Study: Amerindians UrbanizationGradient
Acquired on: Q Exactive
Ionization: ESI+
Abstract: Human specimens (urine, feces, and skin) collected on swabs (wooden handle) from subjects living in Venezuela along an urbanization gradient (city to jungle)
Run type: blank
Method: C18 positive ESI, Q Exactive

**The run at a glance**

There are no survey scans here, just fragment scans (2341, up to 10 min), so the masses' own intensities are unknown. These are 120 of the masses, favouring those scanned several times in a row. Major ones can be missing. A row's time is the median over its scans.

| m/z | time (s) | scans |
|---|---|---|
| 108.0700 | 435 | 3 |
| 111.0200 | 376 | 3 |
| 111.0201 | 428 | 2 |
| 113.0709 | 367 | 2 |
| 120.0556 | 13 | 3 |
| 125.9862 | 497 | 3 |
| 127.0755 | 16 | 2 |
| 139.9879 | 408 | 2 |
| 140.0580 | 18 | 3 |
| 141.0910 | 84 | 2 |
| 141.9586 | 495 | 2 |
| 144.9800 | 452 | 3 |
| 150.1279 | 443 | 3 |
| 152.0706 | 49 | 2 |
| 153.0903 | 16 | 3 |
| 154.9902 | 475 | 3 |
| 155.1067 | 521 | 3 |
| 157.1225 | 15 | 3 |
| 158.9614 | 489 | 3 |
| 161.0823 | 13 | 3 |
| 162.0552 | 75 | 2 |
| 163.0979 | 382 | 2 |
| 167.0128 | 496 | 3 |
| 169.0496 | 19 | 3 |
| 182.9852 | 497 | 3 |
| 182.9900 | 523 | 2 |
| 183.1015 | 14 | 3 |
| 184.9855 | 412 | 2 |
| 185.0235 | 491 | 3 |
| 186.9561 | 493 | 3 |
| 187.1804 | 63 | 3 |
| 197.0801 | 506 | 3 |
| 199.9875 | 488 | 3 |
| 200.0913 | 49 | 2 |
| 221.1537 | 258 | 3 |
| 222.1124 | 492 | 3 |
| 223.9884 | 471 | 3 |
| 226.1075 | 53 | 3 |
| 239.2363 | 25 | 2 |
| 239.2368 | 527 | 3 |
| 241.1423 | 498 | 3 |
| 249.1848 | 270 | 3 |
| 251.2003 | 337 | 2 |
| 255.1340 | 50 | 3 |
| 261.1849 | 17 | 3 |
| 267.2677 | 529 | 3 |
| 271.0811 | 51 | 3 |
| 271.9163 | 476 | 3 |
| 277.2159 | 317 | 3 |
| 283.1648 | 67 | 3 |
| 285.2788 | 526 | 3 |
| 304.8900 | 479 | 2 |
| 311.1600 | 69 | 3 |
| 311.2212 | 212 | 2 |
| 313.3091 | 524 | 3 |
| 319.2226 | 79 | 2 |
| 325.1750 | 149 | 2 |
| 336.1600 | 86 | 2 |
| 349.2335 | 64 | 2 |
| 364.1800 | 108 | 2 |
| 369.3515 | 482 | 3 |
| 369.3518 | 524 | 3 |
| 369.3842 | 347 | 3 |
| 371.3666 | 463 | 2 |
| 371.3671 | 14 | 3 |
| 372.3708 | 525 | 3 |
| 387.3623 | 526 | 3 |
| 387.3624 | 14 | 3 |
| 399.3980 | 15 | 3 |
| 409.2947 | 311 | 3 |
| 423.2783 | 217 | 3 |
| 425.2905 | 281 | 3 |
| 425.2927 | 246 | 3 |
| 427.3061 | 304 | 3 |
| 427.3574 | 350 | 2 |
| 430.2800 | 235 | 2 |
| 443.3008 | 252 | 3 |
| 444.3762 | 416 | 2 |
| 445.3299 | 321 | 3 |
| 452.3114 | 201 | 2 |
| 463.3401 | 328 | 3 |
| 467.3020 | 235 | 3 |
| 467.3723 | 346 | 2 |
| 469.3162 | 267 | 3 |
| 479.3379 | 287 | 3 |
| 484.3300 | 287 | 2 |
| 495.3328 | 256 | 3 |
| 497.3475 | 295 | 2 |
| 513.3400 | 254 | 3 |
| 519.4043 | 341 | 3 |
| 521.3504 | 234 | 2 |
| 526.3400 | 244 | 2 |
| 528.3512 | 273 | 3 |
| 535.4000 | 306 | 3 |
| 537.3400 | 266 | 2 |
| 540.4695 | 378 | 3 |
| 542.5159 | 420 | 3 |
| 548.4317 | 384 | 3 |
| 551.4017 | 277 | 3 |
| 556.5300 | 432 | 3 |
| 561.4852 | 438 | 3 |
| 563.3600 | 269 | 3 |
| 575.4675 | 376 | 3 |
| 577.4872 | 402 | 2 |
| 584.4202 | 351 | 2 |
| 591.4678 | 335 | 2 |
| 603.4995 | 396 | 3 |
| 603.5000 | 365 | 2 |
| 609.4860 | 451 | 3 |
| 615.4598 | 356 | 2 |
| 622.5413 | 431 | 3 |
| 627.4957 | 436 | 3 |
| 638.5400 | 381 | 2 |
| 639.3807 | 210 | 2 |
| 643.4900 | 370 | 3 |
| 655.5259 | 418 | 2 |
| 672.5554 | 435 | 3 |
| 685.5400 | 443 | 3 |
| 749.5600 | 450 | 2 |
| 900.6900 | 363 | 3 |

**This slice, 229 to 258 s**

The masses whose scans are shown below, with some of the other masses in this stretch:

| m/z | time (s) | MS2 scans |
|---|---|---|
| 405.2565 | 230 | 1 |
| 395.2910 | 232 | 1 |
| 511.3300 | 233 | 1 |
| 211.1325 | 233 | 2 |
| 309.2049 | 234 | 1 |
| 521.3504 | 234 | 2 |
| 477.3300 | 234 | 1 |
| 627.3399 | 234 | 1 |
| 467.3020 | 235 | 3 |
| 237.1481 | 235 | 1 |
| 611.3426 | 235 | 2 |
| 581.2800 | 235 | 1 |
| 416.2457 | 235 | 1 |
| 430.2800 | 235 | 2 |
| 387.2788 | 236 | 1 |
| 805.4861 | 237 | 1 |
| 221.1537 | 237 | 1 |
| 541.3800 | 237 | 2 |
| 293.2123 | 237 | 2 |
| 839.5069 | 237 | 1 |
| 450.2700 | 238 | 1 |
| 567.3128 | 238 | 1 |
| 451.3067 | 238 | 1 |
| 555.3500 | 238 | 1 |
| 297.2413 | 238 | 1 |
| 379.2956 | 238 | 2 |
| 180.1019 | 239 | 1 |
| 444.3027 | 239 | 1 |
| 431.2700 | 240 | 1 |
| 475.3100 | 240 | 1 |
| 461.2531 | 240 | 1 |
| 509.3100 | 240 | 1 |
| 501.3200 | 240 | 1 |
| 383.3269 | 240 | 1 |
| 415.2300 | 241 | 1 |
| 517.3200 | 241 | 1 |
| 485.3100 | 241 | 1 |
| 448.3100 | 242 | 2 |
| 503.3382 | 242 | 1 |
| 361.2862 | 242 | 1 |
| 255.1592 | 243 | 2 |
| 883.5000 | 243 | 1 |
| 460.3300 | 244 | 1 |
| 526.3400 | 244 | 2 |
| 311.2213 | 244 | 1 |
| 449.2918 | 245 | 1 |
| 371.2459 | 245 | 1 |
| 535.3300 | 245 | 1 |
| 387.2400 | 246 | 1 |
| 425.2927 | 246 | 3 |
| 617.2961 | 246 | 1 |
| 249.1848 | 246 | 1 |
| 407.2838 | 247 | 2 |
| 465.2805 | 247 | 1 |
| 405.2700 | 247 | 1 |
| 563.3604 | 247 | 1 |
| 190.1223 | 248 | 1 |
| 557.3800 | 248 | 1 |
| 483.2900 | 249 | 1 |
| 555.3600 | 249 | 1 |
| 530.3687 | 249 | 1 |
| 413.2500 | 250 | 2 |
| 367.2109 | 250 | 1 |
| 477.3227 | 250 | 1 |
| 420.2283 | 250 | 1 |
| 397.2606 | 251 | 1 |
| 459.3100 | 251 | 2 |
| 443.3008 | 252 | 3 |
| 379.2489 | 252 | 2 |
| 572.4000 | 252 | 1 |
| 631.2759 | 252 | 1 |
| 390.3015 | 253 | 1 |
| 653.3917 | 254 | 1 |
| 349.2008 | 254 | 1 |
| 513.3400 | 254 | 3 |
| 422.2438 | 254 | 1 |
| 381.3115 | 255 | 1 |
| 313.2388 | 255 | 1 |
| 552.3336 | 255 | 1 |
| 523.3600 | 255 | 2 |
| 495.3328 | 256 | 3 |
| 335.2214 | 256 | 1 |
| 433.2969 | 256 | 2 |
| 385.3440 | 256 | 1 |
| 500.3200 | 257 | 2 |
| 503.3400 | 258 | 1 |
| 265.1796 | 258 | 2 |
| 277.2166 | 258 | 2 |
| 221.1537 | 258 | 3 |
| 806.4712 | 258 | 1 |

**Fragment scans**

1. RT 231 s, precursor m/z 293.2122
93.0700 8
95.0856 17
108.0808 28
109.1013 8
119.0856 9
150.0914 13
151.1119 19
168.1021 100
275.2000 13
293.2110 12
Composition C18H29O3+; not identified further. Some main peaks are unassigned, so the spectrum may be mixed.

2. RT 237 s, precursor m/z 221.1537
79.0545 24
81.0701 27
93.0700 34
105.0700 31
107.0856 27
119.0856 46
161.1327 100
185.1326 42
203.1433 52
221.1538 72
Composition C14H21O2+; not identified further. Estimated probability 1.00.
Assigned peaks: 79.0545 C6H7+ | 81.0701 C6H9+ | 93.0700 C7H9+ | 105.0700 C8H9+ | 107.0856 C8H11+ | 119.0856 C9H11+ | 161.1327 C12H17+ (loss of C2H4O2) | 185.1326 C14H17+ (loss of 2 H2O) | 203.1433 C14H19O+ (loss of H2O) | 221.1538 C14H21O2+ precursor

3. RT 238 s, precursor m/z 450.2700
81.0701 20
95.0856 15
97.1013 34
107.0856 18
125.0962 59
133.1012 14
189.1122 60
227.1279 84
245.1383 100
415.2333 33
Ion formula probably C21H40NO9+.
Assigned peaks: 81.0701 C6H9+ | 95.0856 C7H11+ | 97.1013 C7H13+ | 107.0856 C8H11+ | 125.0962 C8H13O+ | 189.1122 C9H17O4+ | 227.1279 C12H19O4+ | 245.1383 C12H21O5+ | 415.2333 C21H35O8+ (loss of H2O + NH3)

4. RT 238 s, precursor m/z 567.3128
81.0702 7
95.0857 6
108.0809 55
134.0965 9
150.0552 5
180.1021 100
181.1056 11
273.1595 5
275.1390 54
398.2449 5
Small ions: 134.0965 C9H12N+, 108.0809 C7H10N+, 95.0857 C7H11+, 81.0702 C6H9+. Formula candidates: C25H47N2O12+ 0.11.

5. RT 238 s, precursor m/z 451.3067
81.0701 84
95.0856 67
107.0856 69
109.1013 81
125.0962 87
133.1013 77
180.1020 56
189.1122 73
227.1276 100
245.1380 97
Small ions: 109.1013 C8H13+, 107.0856 C8H11+, 95.0856 C7H11+, 81.0701 C6H9+. Formula candidates: C26H43O6+ 0.46.

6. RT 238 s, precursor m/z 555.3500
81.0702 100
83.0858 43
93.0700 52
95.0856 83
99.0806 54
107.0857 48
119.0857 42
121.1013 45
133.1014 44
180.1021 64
Small ions: 119.0857 C9H11+, 107.0857 C8H11+, 95.0856 C7H11+, 93.0700 C7H9+, 83.0858 C6H11+, 81.0702 C6H9+.

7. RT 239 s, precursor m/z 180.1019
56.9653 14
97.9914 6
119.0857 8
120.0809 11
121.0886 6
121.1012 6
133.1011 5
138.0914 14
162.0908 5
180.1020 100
Composition C10H14NO2+; not identified further. Estimated probability 0.99.
Assigned peaks: 119.0857 C9H11+ (loss of CH3NO2) | 120.0809 C8H10N+ (loss of C2H4O2) | 138.0914 C8H12NO+ (loss of C2H2O) | 162.0908 C10H12NO+ (loss of H2O) | 180.1020 C10H14NO2+ precursor

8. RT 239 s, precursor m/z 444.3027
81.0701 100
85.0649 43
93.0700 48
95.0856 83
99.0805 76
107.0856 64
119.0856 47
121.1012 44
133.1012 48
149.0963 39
Small ions: 119.0856 C9H11+, 107.0856 C8H11+, 95.0856 C7H11+, 93.0700 C7H9+, 81.0701 C6H9+.

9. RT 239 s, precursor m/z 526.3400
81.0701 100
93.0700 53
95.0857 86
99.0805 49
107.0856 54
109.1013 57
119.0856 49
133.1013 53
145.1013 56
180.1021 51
Small ions: 145.1013 C11H13+, 119.0856 C9H11+, 109.1013 C8H13+, 107.0856 C8H11+, 95.0857 C7H11+, 93.0700 C7H9+, 81.0701 C6H9+. Formula candidates: C28H48NO8+ 0.13. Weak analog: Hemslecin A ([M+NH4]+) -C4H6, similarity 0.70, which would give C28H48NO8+.

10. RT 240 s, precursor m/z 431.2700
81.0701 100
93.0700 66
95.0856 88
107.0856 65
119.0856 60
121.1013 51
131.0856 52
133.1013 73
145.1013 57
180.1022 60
Small ions: 145.1013 C11H13+, 131.0856 C10H11+, 119.0856 C9H11+, 107.0856 C8H11+, 95.0856 C7H11+, 93.0700 C7H9+, 81.0701 C6H9+. Formula candidates: C28H35N2O2+ 0.13.

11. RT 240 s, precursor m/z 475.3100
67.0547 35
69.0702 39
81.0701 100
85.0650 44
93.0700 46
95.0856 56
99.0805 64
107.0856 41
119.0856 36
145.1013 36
Small ions: 145.1013 C11H13+, 119.0856 C9H11+, 107.0856 C8H11+, 95.0856 C7H11+, 93.0700 C7H9+, 81.0701 C6H9+, 69.0702 C5H9+, 67.0547 C5H7+. Formula candidates: C25H47O6S+ 0.12.

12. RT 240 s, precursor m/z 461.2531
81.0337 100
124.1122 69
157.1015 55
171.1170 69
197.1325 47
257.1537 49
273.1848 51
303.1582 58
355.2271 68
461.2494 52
Small ions: 171.1170 C13H15+, 157.1015 C12H13+, 124.1122 C8H14N+.

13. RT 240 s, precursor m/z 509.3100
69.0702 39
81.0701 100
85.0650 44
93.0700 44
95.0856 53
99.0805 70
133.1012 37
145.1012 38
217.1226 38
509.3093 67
Composition C28H45O8+; not identified further. Estimated probability 0.92.
Assigned peaks: 69.0702 C5H9+ | 81.0701 C6H9+ | 85.0650 C5H9O+ | 93.0700 C7H9+ | 95.0856 C7H11+ | 99.0805 C6H11O+ | 145.1012 C11H13+ | 217.1226 C14H17O2+ | 509.3093 C28H45O8+ precursor

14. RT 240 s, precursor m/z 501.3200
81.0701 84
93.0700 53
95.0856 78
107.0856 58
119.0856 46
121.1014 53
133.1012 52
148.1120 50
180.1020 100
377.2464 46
Composition C30H45O6+; not identified further. Estimated probability 0.99.
Assigned peaks: 81.0701 C6H9+ | 93.0700 C7H9+ | 95.0856 C7H11+ | 107.0856 C8H11+ | 119.0856 C9H11+

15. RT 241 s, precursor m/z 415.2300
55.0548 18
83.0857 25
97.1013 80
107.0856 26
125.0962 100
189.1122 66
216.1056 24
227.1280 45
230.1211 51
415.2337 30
Ion formula probably C21H35O8+. A better scan would help confirm this. Estimated probability 0.76.
Assigned peaks: 55.0548 C4H7+ | 83.0857 C6H11+ | 97.1013 C7H13+ | 107.0856 C8H11+ | 125.0962 C8H13O+ | 189.1122 C9H17O4+ | 227.1280 C12H19O4+ | 415.2337 C21H35O8+ precursor

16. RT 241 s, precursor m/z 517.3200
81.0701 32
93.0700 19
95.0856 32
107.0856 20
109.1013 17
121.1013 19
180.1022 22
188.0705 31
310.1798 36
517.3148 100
Small ions: 109.1013 C8H13+, 107.0856 C8H11+, 95.0856 C7H11+, 93.0700 C7H9+, 81.0701 C6H9+.

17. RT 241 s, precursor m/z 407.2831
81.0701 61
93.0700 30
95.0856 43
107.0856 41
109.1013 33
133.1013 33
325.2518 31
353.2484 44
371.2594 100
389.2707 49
Small ions: 109.1013 C8H13+, 107.0856 C8H11+, 95.0856 C7H11+, 93.0700 C7H9+, 81.0701 C6H9+. Formula candidates: C21H43O5S+ 0.27.

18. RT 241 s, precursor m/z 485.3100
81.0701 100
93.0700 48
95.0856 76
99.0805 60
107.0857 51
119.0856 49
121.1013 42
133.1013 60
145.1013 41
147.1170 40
Ion C26H45O8+, likely [M+H]+ of C26H44O8; structure open. Estimated probability 0.88.
Assigned peaks: 81.0701 C6H9+ | 93.0700 C7H9+ | 95.0856 C7H11+ | 99.0805 C6H11O+ | 107.0857 C8H11+ | 119.0856 C9H11+ | 145.1013 C11H13+

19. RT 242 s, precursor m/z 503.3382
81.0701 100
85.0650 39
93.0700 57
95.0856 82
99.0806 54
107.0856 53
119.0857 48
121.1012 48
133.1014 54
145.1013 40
Composition C30H47O6+; not identified further. A better scan would help confirm this. Estimated probability 0.95.
Assigned peaks: 81.0701 C6H9+ | 85.0650 C5H9O+ | 93.0700 C7H9+ | 95.0856 C7H11+ | 99.0806 C6H11O+ | 107.0856 C8H11+ | 119.0857 C9H11+ | 145.1013 C11H13+

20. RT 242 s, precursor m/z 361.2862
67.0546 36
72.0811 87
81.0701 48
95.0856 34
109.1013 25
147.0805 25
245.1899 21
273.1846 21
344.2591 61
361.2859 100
Ion formula probably C22H37N2O2+. Estimated probability 0.52.
Assigned peaks: 67.0546 C5H7+ | 72.0811 C4H10N+ | 81.0701 C6H9+ | 95.0856 C7H11+ | 109.1013 C8H13+ | 147.0805 C10H11O+ | 245.1899 C17H25O+ | 273.1846 C18H25O2+ (loss of C4H12N2) | 344.2591 C22H34NO2+ (loss of NH3) | 361.2859 C22H37N2O2+ precursor

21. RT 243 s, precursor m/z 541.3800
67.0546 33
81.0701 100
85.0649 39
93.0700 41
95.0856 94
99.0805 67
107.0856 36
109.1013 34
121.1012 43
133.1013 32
Small ions: 109.1013 C8H13+, 107.0856 C8H11+, 95.0856 C7H11+, 93.0700 C7H9+, 81.0701 C6H9+, 67.0546 C5H7+. Formula candidates: C34H54O3P+ 0.08.

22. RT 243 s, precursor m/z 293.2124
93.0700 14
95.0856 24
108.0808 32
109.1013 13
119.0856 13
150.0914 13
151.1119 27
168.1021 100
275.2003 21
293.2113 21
Composition C18H29O3+; not identified further. Estimated probability 0.97.
Assigned peaks: 93.0700 C7H9+ | 95.0856 C7H11+ | 109.1013 C8H13+ | 119.0856 C9H11+ | 151.1119 C10H15O+ | 275.2003 C18H27O2+ (loss of H2O) | 293.2113 C18H29O3+ precursor

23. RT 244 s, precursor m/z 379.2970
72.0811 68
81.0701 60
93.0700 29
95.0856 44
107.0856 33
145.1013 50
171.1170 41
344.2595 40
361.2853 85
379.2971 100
Ion formula probably C22H39N2O3+. A better scan would help confirm this. Estimated probability 0.77.
Structure candidates for C22H38N2O3 [M+H]+, most likely first: CC12CCC(O)CC1CCC1C2CCC2(C)C(C=NOCCN)CCC12O, p=10% | something else, p=90%
Assigned peaks: 72.0811 C4H10N+ | 81.0701 C6H9+ | 93.0700 C7H9+ | 95.0856 C7H11+ | 107.0856 C8H11+ | 145.1013 C11H13+ | 171.1170 C13H15+ | 344.2595 C22H34NO2+ (loss of H2O + NH3) | 361.2853 C22H37N2O2+ (loss of H2O) | 379.2971 C22H39N2O3+ precursor

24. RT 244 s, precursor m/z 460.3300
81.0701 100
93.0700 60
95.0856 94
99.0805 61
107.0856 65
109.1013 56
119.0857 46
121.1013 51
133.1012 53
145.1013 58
Composition C24H46NO7+; not identified further. Estimated probability 0.99.
Assigned peaks: 81.0701 C6H9+ | 93.0700 C7H9+ | 95.0856 C7H11+ | 99.0805 C6H11O+ | 107.0856 C8H11+ | 109.1013 C8H13+ | 119.0857 C9H11+ | 145.1013 C11H13+

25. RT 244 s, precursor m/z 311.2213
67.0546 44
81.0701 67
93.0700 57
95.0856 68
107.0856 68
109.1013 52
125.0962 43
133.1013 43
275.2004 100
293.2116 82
Composition C18H31O4+; not identified further. Estimated probability 1.00.
Assigned peaks: 67.0546 C5H7+ | 81.0701 C6H9+ | 93.0700 C7H9+ | 95.0856 C7H11+ | 107.0856 C8H11+ | 109.1013 C8H13+ | 125.0962 C8H13O+ | 275.2004 C18H27O2+ (loss of 2 H2O) | 293.2116 C18H29O3+ (loss of H2O)

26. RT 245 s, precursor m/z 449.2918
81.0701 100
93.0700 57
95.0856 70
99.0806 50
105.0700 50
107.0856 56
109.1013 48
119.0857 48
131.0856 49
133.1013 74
Comes out with scan 18, and the two masses fit one molecule, C26H44O8, as [M+H]+ there and [M+H-2H2O]+ here. The ion is then C26H41O6+.
Assigned peaks: 81.0701 C6H9+ | 93.0700 C7H9+ | 95.0856 C7H11+ | 99.0806 C6H11O+ | 105.0700 C8H9+ | 107.0856 C8H11+ | 109.1013 C8H13+ | 119.0857 C9H11+ | 131.0856 C10H11+

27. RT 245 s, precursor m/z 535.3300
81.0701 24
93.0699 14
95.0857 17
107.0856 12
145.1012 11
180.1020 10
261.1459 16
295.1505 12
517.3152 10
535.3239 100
Small ions: 145.1012 C11H13+, 107.0856 C8H11+, 95.0857 C7H11+, 93.0699 C7H9+, 81.0701 C6H9+.

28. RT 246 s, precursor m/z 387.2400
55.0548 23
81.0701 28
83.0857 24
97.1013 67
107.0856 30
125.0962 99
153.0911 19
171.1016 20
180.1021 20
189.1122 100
Ion formula probably C20H35O7+. Estimated probability 0.76.
Assigned peaks: 55.0548 C4H7+ | 81.0701 C6H9+ | 83.0857 C6H11+ | 97.1013 C7H13+ | 107.0856 C8H11+ | 125.0962 C8H13O+ | 153.0911 C9H13O2+ | 171.1016 C9H15O3+ | 189.1122 C9H17O4+

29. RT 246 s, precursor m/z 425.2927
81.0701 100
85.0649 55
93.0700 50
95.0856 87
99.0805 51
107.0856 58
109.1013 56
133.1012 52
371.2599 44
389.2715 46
Ion C24H41O6+, likely [M+H]+ of C24H40O6; structure open. Estimated probability 0.87.
Assigned peaks: 81.0701 C6H9+ | 85.0649 C5H9O+ | 93.0700 C7H9+ | 95.0856 C7H11+ | 99.0805 C6H11O+ | 107.0856 C8H11+ | 109.1013 C8H13+ | 371.2599 C24H35O3+ (loss of 3 H2O) | 389.2715 C24H37O4+ (loss of 2 H2O)

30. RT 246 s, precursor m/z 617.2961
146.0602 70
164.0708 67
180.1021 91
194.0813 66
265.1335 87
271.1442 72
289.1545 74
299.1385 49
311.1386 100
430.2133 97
Ion C34H41N4O7+, likely [M+H]+ of C34H40N4O7; structure open. Estimated probability 0.95.
Structure candidates for C34H40N4O7 [M+H]+, most likely first: C=CC1=C(C)C(Cc2[nH]c(C3c4[nH]c(Cc5[nH]c(C=O)c(C)c5CC)c(C)c4C(O)C3C(=O)O)c(CCC(=O)O)c2C)NC1=O (in silico), p=11% | something else, p=89%
Assigned peaks: 146.0602 C9H8NO+ | 164.0708 C9H10NO2+ | 180.1021 C10H14NO2+ | 194.0813 C10H12NO3+ | 265.1335 C17H17N2O+ | 271.1442 C16H19N2O2+ | 289.1545 C16H21N2O3+ | 299.1385 C17H19N2O3+ | 311.1386 C18H19N2O3+ | 430.2133 C26H28N3O3+

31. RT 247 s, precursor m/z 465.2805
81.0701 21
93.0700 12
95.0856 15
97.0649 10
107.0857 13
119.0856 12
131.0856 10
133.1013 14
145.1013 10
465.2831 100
Ion C24H42NaO7+, likely [M+Na]+ of C24H42O7; structure open. This ion alone may not settle the call. Estimated probability 0.80.
Assigned peaks: 81.0701 C6H9+ | 93.0700 C7H9+ | 95.0856 C7H11+ | 97.0649 C6H9O+ | 107.0857 C8H11+ | 119.0856 C9H11+ | 131.0856 C10H11+ | 145.1013 C11H13+ | 465.2831 C24H42NaO7+ precursor

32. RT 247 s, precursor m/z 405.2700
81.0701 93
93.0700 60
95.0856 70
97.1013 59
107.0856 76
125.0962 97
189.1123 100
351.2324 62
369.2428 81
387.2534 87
Small ions: 107.0856 C8H11+, 97.1013 C7H13+, 95.0856 C7H11+, 93.0700 C7H9+, 81.0701 C6H9+.

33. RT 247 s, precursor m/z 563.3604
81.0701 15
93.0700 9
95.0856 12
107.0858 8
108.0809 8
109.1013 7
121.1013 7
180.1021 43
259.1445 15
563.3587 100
Small ions: 109.1013 C8H13+, 108.0809 C7H10N+, 107.0858 C8H11+, 95.0856 C7H11+, 93.0700 C7H9+, 81.0701 C6H9+.

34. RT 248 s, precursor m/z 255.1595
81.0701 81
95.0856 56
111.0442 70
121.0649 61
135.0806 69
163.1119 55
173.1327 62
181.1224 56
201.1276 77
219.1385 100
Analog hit: FA 18:2;O3 | [M+H-H2O]+ | delta -56.0626 | -C4H8. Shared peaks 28, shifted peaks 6. Ion formula C14H23O4+. The formula is firmer than the structure.
Assigned peaks: 81.0701 C6H9+ | 95.0856 C7H11+ | 121.0649 C8H9O+ | 135.0806 C9H11O+ | 163.1119 C11H15O+ (loss of C3H8O3) | 173.1327 C13H17+ | 201.1276 C14H17O+ (loss of 3 H2O) | 219.1385 C14H19O2+ (loss of 2 H2O)

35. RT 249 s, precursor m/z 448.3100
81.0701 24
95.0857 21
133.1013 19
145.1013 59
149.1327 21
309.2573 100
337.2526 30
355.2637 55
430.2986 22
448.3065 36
Mass differences fit H2O to 430.2986. Small ions: 149.1327 C11H17+, 145.1013 C11H13+, 95.0857 C7H11+, 81.0701 C6H9+.

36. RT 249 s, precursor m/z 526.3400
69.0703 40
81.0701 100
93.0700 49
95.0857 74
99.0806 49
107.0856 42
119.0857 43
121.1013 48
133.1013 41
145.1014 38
Small ions: 145.1014 C11H13+, 119.0857 C9H11+, 107.0856 C8H11+, 95.0857 C7H11+, 93.0700 C7H9+, 81.0701 C6H9+, 69.0703 C5H9+. Formula candidates: C25H52NO8S+ 0.14.

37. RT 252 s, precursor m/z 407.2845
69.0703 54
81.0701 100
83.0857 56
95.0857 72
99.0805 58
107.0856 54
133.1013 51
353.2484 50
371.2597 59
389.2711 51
Elutes with scan 29, and together they fit one molecule, C24H40O6, as [M+H]+ there and [M+H-H2O]+ here. Going by this scan only: Small ions: 107.0856 C8H11+, 95.0857 C7H11+, 83.0857 C6H11+, 81.0701 C6H9+, 69.0703 C5H9+.

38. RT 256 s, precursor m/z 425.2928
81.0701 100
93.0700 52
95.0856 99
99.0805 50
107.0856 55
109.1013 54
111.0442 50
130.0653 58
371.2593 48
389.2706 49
Ion C24H41O6+, likely [M+H]+ of C24H40O6; structure open. Estimated probability 0.75.
Structure candidates for C24H40O6 [M+H]+, most likely first: muqubilone, CC(=O)CCCC(C)(C)C(=O)CCC(C)=CCCC1(C)CCC(C(C)C(=O)O)OO1, p=23% | CCC1C(CCCCCCC2(C)CC(C)(CC(=O)O)OO2)C2C(O)C(O)C=C(C)C12, p=4% | something else, p=73%
Assigned peaks: 81.0701 C6H9+ | 93.0700 C7H9+ | 95.0856 C7H11+ | 99.0805 C6H11O+ | 107.0856 C8H11+ | 109.1013 C8H13+ | 111.0442 C6H7O2+ | 371.2593 C24H35O3+ (loss of 3 H2O) | 389.2706 C24H37O4+ (loss of 2 H2O)

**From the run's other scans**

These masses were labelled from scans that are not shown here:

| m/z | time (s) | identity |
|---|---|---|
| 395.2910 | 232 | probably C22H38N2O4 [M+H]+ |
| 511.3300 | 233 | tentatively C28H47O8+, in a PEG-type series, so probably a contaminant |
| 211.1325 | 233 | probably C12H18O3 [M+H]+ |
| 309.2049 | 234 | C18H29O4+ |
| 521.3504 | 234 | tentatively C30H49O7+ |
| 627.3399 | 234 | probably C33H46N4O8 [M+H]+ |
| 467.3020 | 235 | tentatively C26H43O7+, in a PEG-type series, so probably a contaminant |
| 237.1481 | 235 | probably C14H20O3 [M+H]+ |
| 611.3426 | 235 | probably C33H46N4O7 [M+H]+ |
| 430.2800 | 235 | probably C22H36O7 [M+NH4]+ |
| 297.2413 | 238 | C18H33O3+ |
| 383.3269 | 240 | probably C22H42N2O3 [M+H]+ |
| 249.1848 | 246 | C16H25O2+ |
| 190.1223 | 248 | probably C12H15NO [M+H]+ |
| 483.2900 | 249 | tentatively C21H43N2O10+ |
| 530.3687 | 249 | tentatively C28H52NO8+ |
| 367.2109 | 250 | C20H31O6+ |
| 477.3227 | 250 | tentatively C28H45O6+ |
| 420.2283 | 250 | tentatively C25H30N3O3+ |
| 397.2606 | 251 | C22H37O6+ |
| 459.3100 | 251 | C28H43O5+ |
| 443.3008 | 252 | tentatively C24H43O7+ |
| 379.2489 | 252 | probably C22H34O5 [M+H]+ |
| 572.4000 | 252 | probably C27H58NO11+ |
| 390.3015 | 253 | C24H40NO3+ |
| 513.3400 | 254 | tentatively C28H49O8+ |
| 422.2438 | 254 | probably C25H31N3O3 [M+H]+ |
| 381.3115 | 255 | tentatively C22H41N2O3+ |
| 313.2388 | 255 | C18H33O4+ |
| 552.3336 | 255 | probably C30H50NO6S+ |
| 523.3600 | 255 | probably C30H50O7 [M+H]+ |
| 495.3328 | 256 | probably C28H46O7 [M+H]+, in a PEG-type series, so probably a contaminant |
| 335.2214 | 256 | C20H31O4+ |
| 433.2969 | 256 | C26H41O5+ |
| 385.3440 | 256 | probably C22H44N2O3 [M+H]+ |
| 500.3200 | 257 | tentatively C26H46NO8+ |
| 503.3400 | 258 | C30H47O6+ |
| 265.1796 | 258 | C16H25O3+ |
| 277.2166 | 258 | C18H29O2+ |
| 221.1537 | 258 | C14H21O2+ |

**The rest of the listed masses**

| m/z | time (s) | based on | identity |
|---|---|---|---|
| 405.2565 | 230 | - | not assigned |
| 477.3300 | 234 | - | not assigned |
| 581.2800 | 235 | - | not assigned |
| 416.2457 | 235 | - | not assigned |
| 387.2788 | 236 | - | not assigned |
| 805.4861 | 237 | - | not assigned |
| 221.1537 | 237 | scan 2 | C14H21O2+ |
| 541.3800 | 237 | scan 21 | not assigned |
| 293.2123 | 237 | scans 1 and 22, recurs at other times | probably C18H29O3+ (the spectrum may be mixed) (perhaps background, or a peak's tail) |
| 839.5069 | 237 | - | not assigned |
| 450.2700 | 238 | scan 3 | tentatively C21H40NO9+ |
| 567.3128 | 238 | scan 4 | not assigned |
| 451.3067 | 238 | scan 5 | not assigned |
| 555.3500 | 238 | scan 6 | not assigned |
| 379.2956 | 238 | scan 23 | tentatively C22H39N2O3+ |
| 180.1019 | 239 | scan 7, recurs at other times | C10H14NO2+ (perhaps background, or a peak's tail) |
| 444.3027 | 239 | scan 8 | not assigned |
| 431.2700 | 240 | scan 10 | not assigned |
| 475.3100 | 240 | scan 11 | not assigned |
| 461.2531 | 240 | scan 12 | not assigned |
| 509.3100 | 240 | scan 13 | C28H45O8+ |
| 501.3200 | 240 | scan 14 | C30H45O6+ |
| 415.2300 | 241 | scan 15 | tentatively C21H35O8+ |
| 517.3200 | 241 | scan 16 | not assigned |
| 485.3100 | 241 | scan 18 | probably C26H44O8 [M+H]+ |
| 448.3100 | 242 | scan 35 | not assigned |
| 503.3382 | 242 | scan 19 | probably C30H47O6+ |
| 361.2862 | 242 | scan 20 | tentatively C22H37N2O2+ |
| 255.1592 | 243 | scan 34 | C14H23O4+ |
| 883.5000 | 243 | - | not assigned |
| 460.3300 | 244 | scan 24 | C24H46NO7+ |
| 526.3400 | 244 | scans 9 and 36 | not assigned |
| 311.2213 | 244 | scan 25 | C18H31O4+ |
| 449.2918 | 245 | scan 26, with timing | probably [M+H-2H2O]+ of the molecule that gives 485.3100 (C26H44O8) |
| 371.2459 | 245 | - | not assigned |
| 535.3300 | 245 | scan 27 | not assigned |
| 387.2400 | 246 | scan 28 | tentatively C20H35O7+ |
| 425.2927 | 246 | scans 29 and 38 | probably C24H40O6 [M+H]+ |
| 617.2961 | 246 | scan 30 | probably C34H40N4O7 [M+H]+ |
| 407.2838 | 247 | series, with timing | probably [M+H-H2O]+ of the molecule that gives 425.2927 (C24H40O6) |
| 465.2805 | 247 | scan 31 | probably C24H42O7 [M+Na]+ |
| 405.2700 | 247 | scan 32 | not assigned |
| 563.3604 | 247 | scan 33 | not assigned |
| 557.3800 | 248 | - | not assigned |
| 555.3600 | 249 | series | likely an ethoxylated polymer, in a series with steps of C2H4O |
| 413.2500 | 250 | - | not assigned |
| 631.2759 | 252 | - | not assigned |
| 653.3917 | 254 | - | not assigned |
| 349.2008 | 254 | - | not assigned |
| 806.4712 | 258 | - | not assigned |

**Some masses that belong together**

- At 241 s, 2 masses probably come from one molecule, C26H44O8: 485.3100 [M+H]+ and 449.2918 [M+H-2H2O]+.
- At 246 s, 2 masses probably come from one molecule, C24H40O6: 425.2927 [M+H]+ and 407.2838 [M+H-H2O]+.